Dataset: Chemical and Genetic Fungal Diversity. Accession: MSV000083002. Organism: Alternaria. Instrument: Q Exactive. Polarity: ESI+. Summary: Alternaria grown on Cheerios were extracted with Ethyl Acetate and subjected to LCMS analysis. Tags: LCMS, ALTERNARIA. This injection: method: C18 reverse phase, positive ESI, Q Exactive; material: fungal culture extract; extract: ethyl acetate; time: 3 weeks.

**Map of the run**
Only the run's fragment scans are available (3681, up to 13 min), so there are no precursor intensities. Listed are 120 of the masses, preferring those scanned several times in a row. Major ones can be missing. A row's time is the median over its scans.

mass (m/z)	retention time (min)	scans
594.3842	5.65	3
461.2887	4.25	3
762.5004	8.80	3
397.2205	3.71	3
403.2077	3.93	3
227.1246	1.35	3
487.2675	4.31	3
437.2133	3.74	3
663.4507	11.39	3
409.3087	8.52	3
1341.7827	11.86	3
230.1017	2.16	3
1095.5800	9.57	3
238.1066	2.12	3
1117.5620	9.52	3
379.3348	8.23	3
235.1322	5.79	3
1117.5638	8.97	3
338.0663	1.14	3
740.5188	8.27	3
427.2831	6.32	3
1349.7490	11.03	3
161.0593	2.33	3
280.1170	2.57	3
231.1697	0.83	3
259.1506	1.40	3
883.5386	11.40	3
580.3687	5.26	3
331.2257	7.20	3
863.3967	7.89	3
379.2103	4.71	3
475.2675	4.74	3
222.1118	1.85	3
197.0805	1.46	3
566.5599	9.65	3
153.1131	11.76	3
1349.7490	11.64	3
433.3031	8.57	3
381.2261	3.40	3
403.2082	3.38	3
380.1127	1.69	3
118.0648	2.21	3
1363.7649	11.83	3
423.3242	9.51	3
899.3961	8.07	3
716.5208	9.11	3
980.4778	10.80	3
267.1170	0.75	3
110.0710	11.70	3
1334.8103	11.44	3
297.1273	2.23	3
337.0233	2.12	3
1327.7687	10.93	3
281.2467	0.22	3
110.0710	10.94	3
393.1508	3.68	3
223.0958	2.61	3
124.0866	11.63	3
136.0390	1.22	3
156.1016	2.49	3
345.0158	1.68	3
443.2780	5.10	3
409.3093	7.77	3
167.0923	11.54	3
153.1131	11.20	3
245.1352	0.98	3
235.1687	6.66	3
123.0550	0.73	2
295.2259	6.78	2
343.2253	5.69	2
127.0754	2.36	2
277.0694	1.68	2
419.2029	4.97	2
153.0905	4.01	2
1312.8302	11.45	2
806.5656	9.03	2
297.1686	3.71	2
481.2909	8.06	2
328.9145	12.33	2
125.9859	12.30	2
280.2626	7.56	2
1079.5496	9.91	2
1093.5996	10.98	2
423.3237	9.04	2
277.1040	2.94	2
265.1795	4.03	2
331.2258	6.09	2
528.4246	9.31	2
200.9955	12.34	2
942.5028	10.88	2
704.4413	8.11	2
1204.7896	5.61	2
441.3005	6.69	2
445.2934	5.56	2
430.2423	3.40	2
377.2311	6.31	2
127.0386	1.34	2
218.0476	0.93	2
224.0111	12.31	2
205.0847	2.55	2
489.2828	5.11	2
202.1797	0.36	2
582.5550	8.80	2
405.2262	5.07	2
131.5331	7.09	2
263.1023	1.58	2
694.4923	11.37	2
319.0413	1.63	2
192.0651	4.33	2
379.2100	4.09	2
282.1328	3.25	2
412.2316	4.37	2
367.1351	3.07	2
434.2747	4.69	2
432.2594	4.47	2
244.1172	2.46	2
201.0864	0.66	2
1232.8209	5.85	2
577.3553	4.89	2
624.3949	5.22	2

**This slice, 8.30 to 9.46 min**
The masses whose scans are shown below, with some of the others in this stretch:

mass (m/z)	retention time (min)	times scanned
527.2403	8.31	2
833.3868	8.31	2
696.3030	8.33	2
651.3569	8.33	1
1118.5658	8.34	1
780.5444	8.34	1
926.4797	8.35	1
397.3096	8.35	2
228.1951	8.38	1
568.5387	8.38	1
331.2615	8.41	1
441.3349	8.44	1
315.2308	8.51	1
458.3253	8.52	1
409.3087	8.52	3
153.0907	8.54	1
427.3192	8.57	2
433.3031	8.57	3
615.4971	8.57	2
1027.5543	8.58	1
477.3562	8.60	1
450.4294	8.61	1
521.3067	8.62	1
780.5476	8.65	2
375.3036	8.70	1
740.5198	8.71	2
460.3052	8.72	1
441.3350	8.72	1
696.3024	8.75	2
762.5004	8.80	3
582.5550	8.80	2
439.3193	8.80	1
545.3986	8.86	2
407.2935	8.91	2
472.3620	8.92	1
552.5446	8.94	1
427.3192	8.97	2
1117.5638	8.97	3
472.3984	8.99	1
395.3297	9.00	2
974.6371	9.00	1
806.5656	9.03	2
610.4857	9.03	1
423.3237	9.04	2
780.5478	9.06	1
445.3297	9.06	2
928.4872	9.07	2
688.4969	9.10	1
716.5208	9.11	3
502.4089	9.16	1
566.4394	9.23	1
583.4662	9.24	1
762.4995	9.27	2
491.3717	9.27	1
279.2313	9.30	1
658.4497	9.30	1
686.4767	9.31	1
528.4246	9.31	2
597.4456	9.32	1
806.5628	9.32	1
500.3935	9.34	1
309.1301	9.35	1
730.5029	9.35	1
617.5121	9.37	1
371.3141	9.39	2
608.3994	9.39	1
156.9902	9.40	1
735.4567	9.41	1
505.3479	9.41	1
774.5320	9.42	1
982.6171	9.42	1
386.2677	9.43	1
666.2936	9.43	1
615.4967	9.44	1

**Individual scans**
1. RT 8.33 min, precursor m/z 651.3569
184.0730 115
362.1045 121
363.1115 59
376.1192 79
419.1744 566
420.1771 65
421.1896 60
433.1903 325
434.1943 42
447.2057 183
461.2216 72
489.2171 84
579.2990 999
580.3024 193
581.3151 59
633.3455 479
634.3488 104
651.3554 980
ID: The ion is best explained as C31H55O14+.
Peak assignments:
  m/z 363.1115 C11H23O13+
  m/z 419.1744 C15H31O13+
  m/z 421.1896 C15H33O13+
  m/z 433.1903 C16H33O13+
  m/z 447.2057 C17H35O13+
  m/z 461.2216 C18H37O13+
  m/z 489.2171 C19H37O14+
  m/z 579.2990 C27H47O13+ (C4H8O lost)
  m/z 581.3151 C27H49O13+ (C4H6O lost)
  m/z 633.3455 C31H53O13+ (H2O lost)
  m/z 651.3554 C31H55O14+ precursor

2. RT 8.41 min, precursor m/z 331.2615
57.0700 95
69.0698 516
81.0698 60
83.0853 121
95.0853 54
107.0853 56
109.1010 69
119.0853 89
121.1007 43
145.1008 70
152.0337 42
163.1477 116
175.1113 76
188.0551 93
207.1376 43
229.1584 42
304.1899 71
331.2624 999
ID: Ion formula C22H35O2+; adduct and structure open. Estimated probability 1.00.
Peak assignments:
  m/z 57.0700 C4H9+
  m/z 69.0698 C5H9+
  m/z 81.0698 C6H9+
  m/z 83.0853 C6H11+
  m/z 95.0853 C7H11+
  m/z 107.0853 C8H11+
  m/z 109.1010 C8H13+
  m/z 119.0853 C9H11+
  m/z 121.1007 C9H13+
  m/z 145.1008 C11H13+
  m/z 163.1477 C12H19+
  m/z 175.1113 C12H15O+
  m/z 207.1376 C13H19O2+
  m/z 229.1584 C16H21O+
  m/z 331.2624 C22H35O2+ precursor

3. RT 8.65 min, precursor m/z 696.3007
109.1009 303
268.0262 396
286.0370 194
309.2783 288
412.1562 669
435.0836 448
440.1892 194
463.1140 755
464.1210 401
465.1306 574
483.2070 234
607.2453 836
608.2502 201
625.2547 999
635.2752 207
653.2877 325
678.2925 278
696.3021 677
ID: Small ions: 109.1009 C8H13+.

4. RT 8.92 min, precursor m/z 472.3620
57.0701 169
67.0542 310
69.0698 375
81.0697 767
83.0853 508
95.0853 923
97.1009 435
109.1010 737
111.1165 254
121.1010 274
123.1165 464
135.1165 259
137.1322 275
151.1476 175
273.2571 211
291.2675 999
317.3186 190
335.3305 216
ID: Likely formula C26H46O6 ([M+NH4]+, ion C26H50NO6+). Estimated probability 0.95.
Peak assignments:
  m/z 57.0701 C4H9+
  m/z 67.0542 C5H7+
  m/z 69.0698 C5H9+
  m/z 81.0697 C6H9+
  m/z 83.0853 C6H11+
  m/z 95.0853 C7H11+
  m/z 97.1009 C7H13+
  m/z 109.1010 C8H13+
  m/z 111.1165 C8H15+
  m/z 121.1010 C9H13+
  m/z 123.1165 C9H15+
  m/z 135.1165 C10H15+
  m/z 137.1322 C10H17+
  m/z 151.1476 C11H19+
  m/z 291.2675 C20H35O+
  m/z 317.3186 C23H41+
  m/z 335.3305 C23H43O+

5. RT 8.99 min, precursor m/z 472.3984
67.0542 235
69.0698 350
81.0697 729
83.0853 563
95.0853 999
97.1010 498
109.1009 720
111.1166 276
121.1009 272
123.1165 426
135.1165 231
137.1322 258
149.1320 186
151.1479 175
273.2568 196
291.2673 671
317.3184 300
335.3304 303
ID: Best ion formula, uncertain: C27H54NO5+. The call may need more than this one scan. Estimated probability 0.55.
Peak assignments:
  m/z 67.0542 C5H7+
  m/z 69.0698 C5H9+
  m/z 81.0697 C6H9+
  m/z 83.0853 C6H11+
  m/z 95.0853 C7H11+
  m/z 97.1010 C7H13+
  m/z 109.1009 C8H13+
  m/z 111.1166 C8H15+
  m/z 121.1009 C9H13+
  m/z 123.1165 C9H15+
  m/z 135.1165 C10H15+
  m/z 137.1322 C10H17+
  m/z 149.1320 C11H17+
  m/z 151.1479 C11H19+
  m/z 335.3304 C23H43O+

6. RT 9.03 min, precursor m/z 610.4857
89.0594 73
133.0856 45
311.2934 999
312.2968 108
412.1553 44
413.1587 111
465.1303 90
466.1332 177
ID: Likely formula C32H64O9 ([M+NH4]+, ion C32H68NO9+). Estimated probability 0.98.
Peak assignments:
  m/z 311.2934 C20H39O2+
Structure candidates for C32H64O9 [M+NH4]+, most likely first:
  CCCCCCCCCCCCCCCCCC(=O)OCCOCCOCCOCCOCCOCCOCCO (49%)
  other (51%)

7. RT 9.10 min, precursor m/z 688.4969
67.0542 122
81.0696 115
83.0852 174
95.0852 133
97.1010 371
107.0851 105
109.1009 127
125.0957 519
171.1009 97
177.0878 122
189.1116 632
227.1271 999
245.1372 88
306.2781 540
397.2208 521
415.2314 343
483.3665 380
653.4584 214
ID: Ion formula C37H70NO10+; adduct and structure open. Estimated probability 1.00. Likely class: Glycerolipids.
Peak assignments:
  m/z 67.0542 C5H7+
  m/z 81.0696 C6H9+
  m/z 83.0852 C6H11+
  m/z 95.0852 C7H11+
  m/z 97.1010 C7H13+
  m/z 107.0851 C8H11+
  m/z 109.1009 C8H13+
  m/z 125.0957 C8H13O+
  m/z 171.1009 C9H15O3+
  m/z 189.1116 C9H17O4+
  m/z 227.1271 C12H19O4+
  m/z 245.1372 C12H21O5+
  m/z 306.2781 C20H36NO+
  m/z 415.2314 C21H35O8+
  m/z 483.3665 C28H51O6+
  m/z 653.4584 C37H65O9+ (H2O + NH3 lost)

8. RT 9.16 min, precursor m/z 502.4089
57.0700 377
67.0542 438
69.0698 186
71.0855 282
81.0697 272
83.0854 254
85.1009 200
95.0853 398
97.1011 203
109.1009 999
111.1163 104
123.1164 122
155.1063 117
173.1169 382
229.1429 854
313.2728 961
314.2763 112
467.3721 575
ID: Best ion formula, uncertain: C28H56NO6+.
Peak assignments:
  m/z 57.0700 C4H9+
  m/z 67.0542 C5H7+
  m/z 69.0698 C5H9+
  m/z 71.0855 C5H11+
  m/z 81.0697 C6H9+
  m/z 83.0854 C6H11+
  m/z 85.1009 C6H13+
  m/z 95.0853 C7H11+
  m/z 97.1011 C7H13+
  m/z 109.1009 C8H13+
  m/z 111.1163 C8H15+
  m/z 123.1164 C9H15+
  m/z 155.1063 C9H15O2+
  m/z 173.1169 C9H17O3+
  m/z 229.1429 C12H21O4+
  m/z 313.2728 C19H37O3+
  m/z 467.3721 C28H51O5+ (H2O + NH3 lost)

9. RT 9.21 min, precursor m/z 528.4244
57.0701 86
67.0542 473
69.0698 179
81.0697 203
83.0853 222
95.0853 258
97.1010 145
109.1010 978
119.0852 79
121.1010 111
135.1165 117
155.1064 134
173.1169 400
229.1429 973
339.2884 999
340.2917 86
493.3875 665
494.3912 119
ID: Ion formula C30H58NO6+; adduct and structure open. Estimated probability 1.00. Likely class: Glycerolipids.
Peak assignments:
  m/z 57.0701 C4H9+
  m/z 67.0542 C5H7+
  m/z 69.0698 C5H9+
  m/z 81.0697 C6H9+
  m/z 83.0853 C6H11+
  m/z 95.0853 C7H11+
  m/z 97.1010 C7H13+
  m/z 109.1010 C8H13+
  m/z 119.0852 C9H11+
  m/z 121.1010 C9H13+
  m/z 135.1165 C10H15+
  m/z 155.1064 C9H15O2+
  m/z 173.1169 C9H17O3+
  m/z 229.1429 C12H21O4+
  m/z 339.2884 C21H39O3+
  m/z 493.3875 C30H53O5+ (H2O + NH3 lost)

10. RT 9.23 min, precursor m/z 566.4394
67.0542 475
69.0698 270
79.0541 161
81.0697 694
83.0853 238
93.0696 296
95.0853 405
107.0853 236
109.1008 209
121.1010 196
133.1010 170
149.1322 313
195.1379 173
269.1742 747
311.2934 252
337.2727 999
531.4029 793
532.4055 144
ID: Ion formula C33H60NO6+; adduct and structure open. Estimated probability 0.98.
Peak assignments:
  m/z 67.0542 C5H7+
  m/z 69.0698 C5H9+
  m/z 79.0541 C6H7+
  m/z 81.0697 C6H9+
  m/z 83.0853 C6H11+
  m/z 93.0696 C7H9+
  m/z 95.0853 C7H11+
  m/z 107.0853 C8H11+
  m/z 109.1008 C8H13+
  m/z 121.1010 C9H13+
  m/z 133.1010 C10H13+
  m/z 149.1322 C11H17+
  m/z 195.1379 C12H19O2+
  m/z 269.1742 C15H25O4+
  m/z 311.2934 C20H39O2+
  m/z 337.2727 C21H37O3+
  m/z 531.4029 C33H55O5+ (H2O + NH3 lost)

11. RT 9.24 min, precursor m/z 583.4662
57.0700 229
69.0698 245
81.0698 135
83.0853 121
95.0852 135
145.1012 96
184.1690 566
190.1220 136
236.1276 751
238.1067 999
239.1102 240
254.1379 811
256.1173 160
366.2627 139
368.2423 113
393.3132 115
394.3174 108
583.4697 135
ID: Ion formula C33H63N2O6+; adduct and structure open. This ion alone may not settle the call. Estimated probability 0.92.
Peak assignments:
  m/z 57.0700 C4H9+
  m/z 69.0698 C5H9+
  m/z 81.0698 C6H9+
  m/z 83.0853 C6H11+
  m/z 95.0852 C7H11+
  m/z 145.1012 C11H13+
  m/z 184.1690 C11H22NO+
  m/z 190.1220 C12H16NO+
  m/z 236.1276 C13H18NO3+
  m/z 238.1067 C12H16NO4+
  m/z 254.1379 C13H20NO4+
  m/z 256.1173 C12H18NO5+
  m/z 366.2627 C21H36NO4+
  m/z 368.2423 C20H34NO5+
  m/z 394.3174 C23H42N2O3+•
  m/z 583.4697 C33H63N2O6+ precursor

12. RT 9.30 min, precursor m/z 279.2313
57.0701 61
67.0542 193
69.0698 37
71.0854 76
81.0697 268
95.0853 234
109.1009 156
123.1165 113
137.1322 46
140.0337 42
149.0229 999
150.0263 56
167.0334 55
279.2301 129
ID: Ion formula C18H31O2+; adduct and structure open.

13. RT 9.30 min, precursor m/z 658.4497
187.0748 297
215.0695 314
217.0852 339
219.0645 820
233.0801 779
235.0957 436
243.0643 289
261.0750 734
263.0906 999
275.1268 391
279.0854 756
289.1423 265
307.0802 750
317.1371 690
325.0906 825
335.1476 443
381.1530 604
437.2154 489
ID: Best ion formula, uncertain: C35H64NO10+. Estimated probability 0.67.
Peak assignments:
  m/z 187.0748 C12H11O2+
  m/z 215.0695 C13H11O3+
  m/z 217.0852 C13H13O3+
  m/z 219.0645 C12H11O4+
  m/z 233.0801 C13H13O4+
  m/z 235.0957 C13H15O4+
  m/z 243.0643 C14H11O4+
  m/z 261.0750 C14H13O5+
  m/z 263.0906 C14H15O5+
  m/z 275.1268 C16H19O4+
  m/z 279.0854 C14H15O6+
  m/z 289.1423 C17H21O4+
  m/z 307.0802 C15H15O7+
  m/z 317.1371 C18H21O5+
  m/z 325.0906 C15H17O8+
  m/z 335.1476 C18H23O6+

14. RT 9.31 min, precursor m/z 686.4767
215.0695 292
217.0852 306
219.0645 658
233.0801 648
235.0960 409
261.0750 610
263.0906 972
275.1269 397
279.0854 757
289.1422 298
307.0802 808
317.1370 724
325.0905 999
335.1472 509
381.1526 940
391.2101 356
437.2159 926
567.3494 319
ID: No confident match or formula.

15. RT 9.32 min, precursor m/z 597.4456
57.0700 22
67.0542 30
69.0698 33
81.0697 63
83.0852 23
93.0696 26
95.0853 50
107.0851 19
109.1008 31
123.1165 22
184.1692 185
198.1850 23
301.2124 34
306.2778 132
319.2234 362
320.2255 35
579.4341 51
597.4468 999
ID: Best ion formula, uncertain: C36H62NaO5+. Estimated probability 0.66.
Peak assignments:
  m/z 57.0700 C4H9+
  m/z 67.0542 C5H7+
  m/z 69.0698 C5H9+
  m/z 81.0697 C6H9+
  m/z 83.0852 C6H11+
  m/z 93.0696 C7H9+
  m/z 95.0853 C7H11+
  m/z 107.0851 C8H11+
  m/z 109.1008 C8H13+
  m/z 123.1165 C9H15+
  m/z 301.2124 C18H30NaO2+
  m/z 319.2234 C18H32NaO3+
  m/z 597.4468 C36H62NaO5+ precursor
Structure candidates for C36H62O5 [M+Na]+, most likely first:
  CCC=CCC=CCC(O)CCCCCCCCC(=O)OC(CC=CCC=CCC)CCCCCCCCC(=O)O (9%)
  CCCCCC1OC1CC=CCCCCCCCC(=O)OC(=O)CCCCCCCC=CCC1OC1CCCCC (in silico) (7%)
  CCC=CCCC(O)CC=CCCCCCCCC(=O)OC(CC=CCCCCCCCC(=O)O)CCC=CCC (3%)
  other (81%)

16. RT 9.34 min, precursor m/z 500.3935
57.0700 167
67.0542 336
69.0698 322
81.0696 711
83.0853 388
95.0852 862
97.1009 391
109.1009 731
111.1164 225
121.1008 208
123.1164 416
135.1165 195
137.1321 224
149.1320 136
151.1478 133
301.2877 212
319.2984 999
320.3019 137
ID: Likely formula C28H50O6 ([M+NH4]+, ion C28H54NO6+). Estimated probability 0.93.
Peak assignments:
  m/z 57.0700 C4H9+
  m/z 67.0542 C5H7+
  m/z 69.0698 C5H9+
  m/z 81.0696 C6H9+
  m/z 83.0853 C6H11+
  m/z 95.0852 C7H11+
  m/z 97.1009 C7H13+
  m/z 109.1009 C8H13+
  m/z 111.1164 C8H15+
  m/z 121.1008 C9H13+
  m/z 123.1164 C9H15+
  m/z 135.1165 C10H15+
  m/z 137.1321 C10H17+
  m/z 149.1320 C11H17+
  m/z 151.1478 C11H19+
  m/z 319.2984 C22H39O+

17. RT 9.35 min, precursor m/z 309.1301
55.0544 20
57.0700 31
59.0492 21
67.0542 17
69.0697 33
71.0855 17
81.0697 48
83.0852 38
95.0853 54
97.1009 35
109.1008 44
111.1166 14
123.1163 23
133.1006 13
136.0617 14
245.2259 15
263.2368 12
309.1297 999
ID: Likely formula C14H22O6 ([M+Na]+, ion C14H22NaO6+). Estimated probability 0.72.
Peak assignments:
  m/z 55.0544 C4H7+
  m/z 57.0700 C4H9+
  m/z 59.0492 C3H7O+
  m/z 67.0542 C5H7+
  m/z 69.0697 C5H9+
  m/z 71.0855 C5H11+
  m/z 81.0697 C6H9+
  m/z 83.0852 C6H11+
  m/z 95.0853 C7H11+
  m/z 97.1009 C7H13+
  m/z 109.1008 C8H13+
  m/z 111.1166 C8H15+
  m/z 123.1163 C9H15+
  m/z 133.1006 C10H13+
  m/z 309.1297 C14H22NaO6+ precursor

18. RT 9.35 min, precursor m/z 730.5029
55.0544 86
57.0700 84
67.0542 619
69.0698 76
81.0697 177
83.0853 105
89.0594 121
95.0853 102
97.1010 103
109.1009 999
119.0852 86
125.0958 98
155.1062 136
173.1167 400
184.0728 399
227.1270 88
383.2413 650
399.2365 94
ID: Tentative formulas, best first: C46H68NO6+, score 0.27. Small ions: 173.1167 C9H17O3+, 155.1062 C9H15O2+, 125.0958 C8H13O+, 119.0852 C9H11+, 109.1009 C8H13+, 97.1010 C7H13+, 95.0853 C7H11+, 89.0594 C4H9O2+, 83.0853 C6H11+, 81.0697 C6H9+, 69.0698 C5H9+, 67.0542 C5H7+, 57.0700 C4H9+, 55.0544 C4H7+.

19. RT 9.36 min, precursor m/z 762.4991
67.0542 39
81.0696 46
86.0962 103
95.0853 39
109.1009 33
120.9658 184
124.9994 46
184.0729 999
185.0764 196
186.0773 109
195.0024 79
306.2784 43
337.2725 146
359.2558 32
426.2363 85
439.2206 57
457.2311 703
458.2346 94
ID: Best ion formula, uncertain: C41H74NNaO8P+. This scan alone may not settle the call. Estimated probability 0.70.
Peak assignments:
  m/z 81.0696 C6H9+
  m/z 86.0962 C5H12N+
  m/z 195.0024 C3H9NaO6P+
  m/z 306.2784 C20H36NO+
  m/z 337.2725 C21H37O3+
  m/z 426.2363 C20H38NNaO5P+
  m/z 439.2206 C21H37NaO6P+
  m/z 457.2311 C21H39NaO7P+

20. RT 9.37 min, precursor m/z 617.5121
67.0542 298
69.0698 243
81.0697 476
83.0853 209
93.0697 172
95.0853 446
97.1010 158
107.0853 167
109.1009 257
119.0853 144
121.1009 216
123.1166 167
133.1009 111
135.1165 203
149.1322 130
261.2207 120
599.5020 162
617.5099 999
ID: Best ion formula, uncertain: C39H69O5+. Estimated probability 0.70.
Peak assignments:
  m/z 67.0542 C5H7+
  m/z 69.0698 C5H9+
  m/z 81.0697 C6H9+
  m/z 83.0853 C6H11+
  m/z 93.0697 C7H9+
  m/z 95.0853 C7H11+
  m/z 97.1010 C7H13+
  m/z 107.0853 C8H11+
  m/z 109.1009 C8H13+
  m/z 119.0853 C9H11+
  m/z 121.1009 C9H13+
  m/z 123.1166 C9H15+
  m/z 133.1009 C10H13+
  m/z 135.1165 C10H15+
  m/z 149.1322 C11H17+
  m/z 261.2207 C18H29O+
  m/z 599.5020 C39H67O4+ (H2O lost)
  m/z 617.5099 C39H69O5+ precursor

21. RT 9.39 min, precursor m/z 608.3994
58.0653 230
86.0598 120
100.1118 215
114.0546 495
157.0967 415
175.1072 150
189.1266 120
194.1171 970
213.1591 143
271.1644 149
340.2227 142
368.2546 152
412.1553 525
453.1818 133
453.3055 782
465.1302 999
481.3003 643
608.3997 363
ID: Likely formula C31H53N5O7 ([M+H]+, ion C31H54N5O7+). Estimated probability 1.00. Likely class: Peptidomimetics.
Peak assignments:
  m/z 58.0653 C3H8N+
  m/z 86.0598 C4H8NO+
  m/z 100.1118 C6H14N+
  m/z 114.0546 C5H8NO2+
  m/z 157.0967 C7H13N2O2+
  m/z 175.1072 C7H15N2O3+
  m/z 189.1266 C13H17O+
  m/z 194.1171 C11H16NO2+
  m/z 213.1591 C11H21N2O2+
  m/z 271.1644 C13H23N2O4+
  m/z 340.2227 C17H30N3O4+
  m/z 453.3055 C23H41N4O5+
  m/z 481.3003 C24H41N4O6+
  m/z 608.3997 C31H54N5O7+ precursor
Structure candidates for C31H53N5O7 [M+H]+, most likely first:
  CCC(C)C1NC(=O)C2CCCN2C(=O)C(C(C)CC)OC(=O)CCNC(=O)C(C)N(C)C(=O)C(C(C)CC)N(C)C1=O (10%)
  CCC(C)C1N=C(O)C2CCCN2C(=O)C(CC(C)C)OC(=O)CCN=C(O)C(C)N(C)C(=O)C(C(C)CC)N(C)C1=O (5%)
  other (85%)

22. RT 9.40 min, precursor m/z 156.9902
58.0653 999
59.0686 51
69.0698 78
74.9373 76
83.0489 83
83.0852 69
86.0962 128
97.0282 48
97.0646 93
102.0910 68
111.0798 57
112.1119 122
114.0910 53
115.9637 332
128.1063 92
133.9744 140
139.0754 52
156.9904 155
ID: Unknown.

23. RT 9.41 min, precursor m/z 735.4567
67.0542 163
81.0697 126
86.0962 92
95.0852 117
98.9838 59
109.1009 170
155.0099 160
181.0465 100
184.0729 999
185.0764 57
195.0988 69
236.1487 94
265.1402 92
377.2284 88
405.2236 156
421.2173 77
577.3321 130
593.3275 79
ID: Small ions: 109.1009 C8H13+, 95.0852 C7H11+, 86.0962 C5H12N+, 81.0697 C6H9+, 67.0542 C5H7+.

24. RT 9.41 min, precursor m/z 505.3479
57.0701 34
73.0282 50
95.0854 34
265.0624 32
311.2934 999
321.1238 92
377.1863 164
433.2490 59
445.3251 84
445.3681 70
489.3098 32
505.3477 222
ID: Comes out with scan 16, and the two masses fit one molecule, C28H50O6, as [M+NH4]+ there and [M+Na]+ here. That would make the ion C28H50NaO6+.
Peak assignments:
  m/z 73.0282 C3H5O2+
  m/z 311.2934 C20H39O2+
  m/z 505.3477 C28H50NaO6+ precursor

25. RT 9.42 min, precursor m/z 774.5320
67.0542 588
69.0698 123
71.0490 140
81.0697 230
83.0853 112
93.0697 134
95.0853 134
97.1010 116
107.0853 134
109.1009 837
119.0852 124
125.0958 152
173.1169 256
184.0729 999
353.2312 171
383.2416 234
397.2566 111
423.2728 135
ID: Small ions: 173.1169 C9H17O3+, 125.0958 C8H13O+, 119.0852 C9H11+, 109.1009 C8H13+, 107.0853 C8H11+, 97.1010 C7H13+, 95.0853 C7H11+, 93.0697 C7H9+, 83.0853 C6H11+, 81.0697 C6H9+, 71.0490 C4H7O+, 69.0698 C5H9+, 67.0542 C5H7+.

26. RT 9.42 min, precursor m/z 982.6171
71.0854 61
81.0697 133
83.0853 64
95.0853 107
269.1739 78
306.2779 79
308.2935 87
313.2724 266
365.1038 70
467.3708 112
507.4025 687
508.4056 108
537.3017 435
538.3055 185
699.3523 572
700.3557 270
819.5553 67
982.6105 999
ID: Small ions: 95.0853 C7H11+, 83.0853 C6H11+, 81.0697 C6H9+, 71.0854 C5H11+.

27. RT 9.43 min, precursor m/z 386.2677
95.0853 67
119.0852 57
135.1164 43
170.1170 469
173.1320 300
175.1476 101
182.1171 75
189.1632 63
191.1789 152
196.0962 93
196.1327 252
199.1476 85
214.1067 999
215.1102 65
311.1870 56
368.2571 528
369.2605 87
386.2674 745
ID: Likely formula C24H35NO3 ([M+H]+, ion C24H36NO3+). Estimated probability 0.92.
Peak assignments:
  m/z 95.0853 C7H11+
  m/z 119.0852 C9H11+
  m/z 135.1164 C10H15+
  m/z 170.1170 C9H16NO2+
  m/z 173.1320 C13H17+
  m/z 175.1476 C13H19+
  m/z 182.1171 C10H16NO2+
  m/z 189.1632 C14H21+
  m/z 191.1789 C14H23+
  m/z 196.0962 C10H14NO3+
  m/z 196.1327 C11H18NO2+
  m/z 199.1476 C15H19+
  m/z 368.2571 C24H34NO2+ (H2O lost)
  m/z 386.2674 C24H36NO3+ precursor

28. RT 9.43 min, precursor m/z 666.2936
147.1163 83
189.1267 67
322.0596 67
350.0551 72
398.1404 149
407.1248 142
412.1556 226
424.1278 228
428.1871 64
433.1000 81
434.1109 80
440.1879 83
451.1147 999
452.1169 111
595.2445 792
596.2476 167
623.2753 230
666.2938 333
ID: Small ions: 147.1163 C11H15+.

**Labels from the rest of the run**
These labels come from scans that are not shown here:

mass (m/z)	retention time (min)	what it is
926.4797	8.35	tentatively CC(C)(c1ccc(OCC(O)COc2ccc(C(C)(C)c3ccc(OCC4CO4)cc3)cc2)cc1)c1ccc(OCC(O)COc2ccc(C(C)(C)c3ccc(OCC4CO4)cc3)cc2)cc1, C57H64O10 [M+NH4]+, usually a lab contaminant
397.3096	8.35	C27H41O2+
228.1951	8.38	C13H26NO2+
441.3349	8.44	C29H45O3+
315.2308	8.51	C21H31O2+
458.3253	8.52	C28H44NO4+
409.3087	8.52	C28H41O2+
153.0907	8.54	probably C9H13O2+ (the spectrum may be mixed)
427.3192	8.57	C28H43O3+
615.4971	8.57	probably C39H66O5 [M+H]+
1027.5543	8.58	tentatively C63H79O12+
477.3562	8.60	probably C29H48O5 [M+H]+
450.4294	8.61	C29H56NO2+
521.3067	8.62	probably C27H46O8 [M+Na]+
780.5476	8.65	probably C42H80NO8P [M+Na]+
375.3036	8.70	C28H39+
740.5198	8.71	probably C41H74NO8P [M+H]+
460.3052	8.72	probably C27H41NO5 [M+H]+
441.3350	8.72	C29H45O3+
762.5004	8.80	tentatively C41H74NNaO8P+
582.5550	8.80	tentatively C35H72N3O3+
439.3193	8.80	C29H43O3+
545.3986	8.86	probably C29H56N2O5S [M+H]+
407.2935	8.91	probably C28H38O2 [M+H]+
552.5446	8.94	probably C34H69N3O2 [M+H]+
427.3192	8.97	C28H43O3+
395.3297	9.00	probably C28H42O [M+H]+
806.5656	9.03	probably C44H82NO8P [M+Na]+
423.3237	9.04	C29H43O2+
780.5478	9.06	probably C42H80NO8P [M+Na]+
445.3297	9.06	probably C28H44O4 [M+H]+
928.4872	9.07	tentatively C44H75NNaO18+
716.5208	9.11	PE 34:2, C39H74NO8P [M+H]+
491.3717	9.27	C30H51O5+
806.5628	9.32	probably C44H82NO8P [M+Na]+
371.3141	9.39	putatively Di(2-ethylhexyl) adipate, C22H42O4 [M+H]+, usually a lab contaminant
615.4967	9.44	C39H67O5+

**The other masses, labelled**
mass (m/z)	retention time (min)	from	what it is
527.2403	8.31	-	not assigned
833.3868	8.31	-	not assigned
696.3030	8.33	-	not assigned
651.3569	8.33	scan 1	C31H55O14+
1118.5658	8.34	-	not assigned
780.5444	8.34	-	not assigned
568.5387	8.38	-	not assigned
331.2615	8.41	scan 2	C22H35O2+
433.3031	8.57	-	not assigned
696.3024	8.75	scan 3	not assigned
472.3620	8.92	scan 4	probably C26H46O6 [M+NH4]+
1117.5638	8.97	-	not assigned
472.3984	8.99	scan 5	tentatively C27H54NO5+
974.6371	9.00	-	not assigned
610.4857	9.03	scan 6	probably C32H64O9 [M+NH4]+
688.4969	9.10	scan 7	C37H70NO10+
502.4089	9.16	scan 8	tentatively C28H56NO6+
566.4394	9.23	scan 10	C33H60NO6+
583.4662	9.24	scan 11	probably C33H63N2O6+
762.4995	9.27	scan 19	tentatively C41H74NNaO8P+
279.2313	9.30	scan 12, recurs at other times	probably C18H31O2+ (perhaps background, or a peak's tail)
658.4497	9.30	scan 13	tentatively C35H64NO10+
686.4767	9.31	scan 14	not assigned
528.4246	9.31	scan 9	C30H58NO6+
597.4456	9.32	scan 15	tentatively C36H62NaO5+
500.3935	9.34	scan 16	probably C28H50O6 [M+NH4]+
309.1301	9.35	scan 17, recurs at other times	probably C14H22O6 [M+Na]+ (perhaps background, or a peak's tail)
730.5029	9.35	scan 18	not assigned
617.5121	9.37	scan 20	tentatively C39H69O5+
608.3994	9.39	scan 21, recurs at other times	probably C31H53N5O7 [M+H]+ (perhaps background, or a peak's tail)
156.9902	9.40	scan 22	not assigned
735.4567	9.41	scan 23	not assigned
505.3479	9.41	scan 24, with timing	probably [M+Na]+ of the molecule that gives 500.3935 (C28H50O6)
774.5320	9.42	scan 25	not assigned
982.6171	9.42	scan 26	not assigned
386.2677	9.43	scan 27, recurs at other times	probably C24H35NO3 [M+H]+ (perhaps background, or a peak's tail)
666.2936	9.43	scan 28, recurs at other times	not assigned (perhaps background, or a peak's tail)

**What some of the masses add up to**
- At 9.34 min, 2 masses probably come from one molecule, C28H50O6: 500.3935 [M+NH4]+ and 505.3479 [M+Na]+.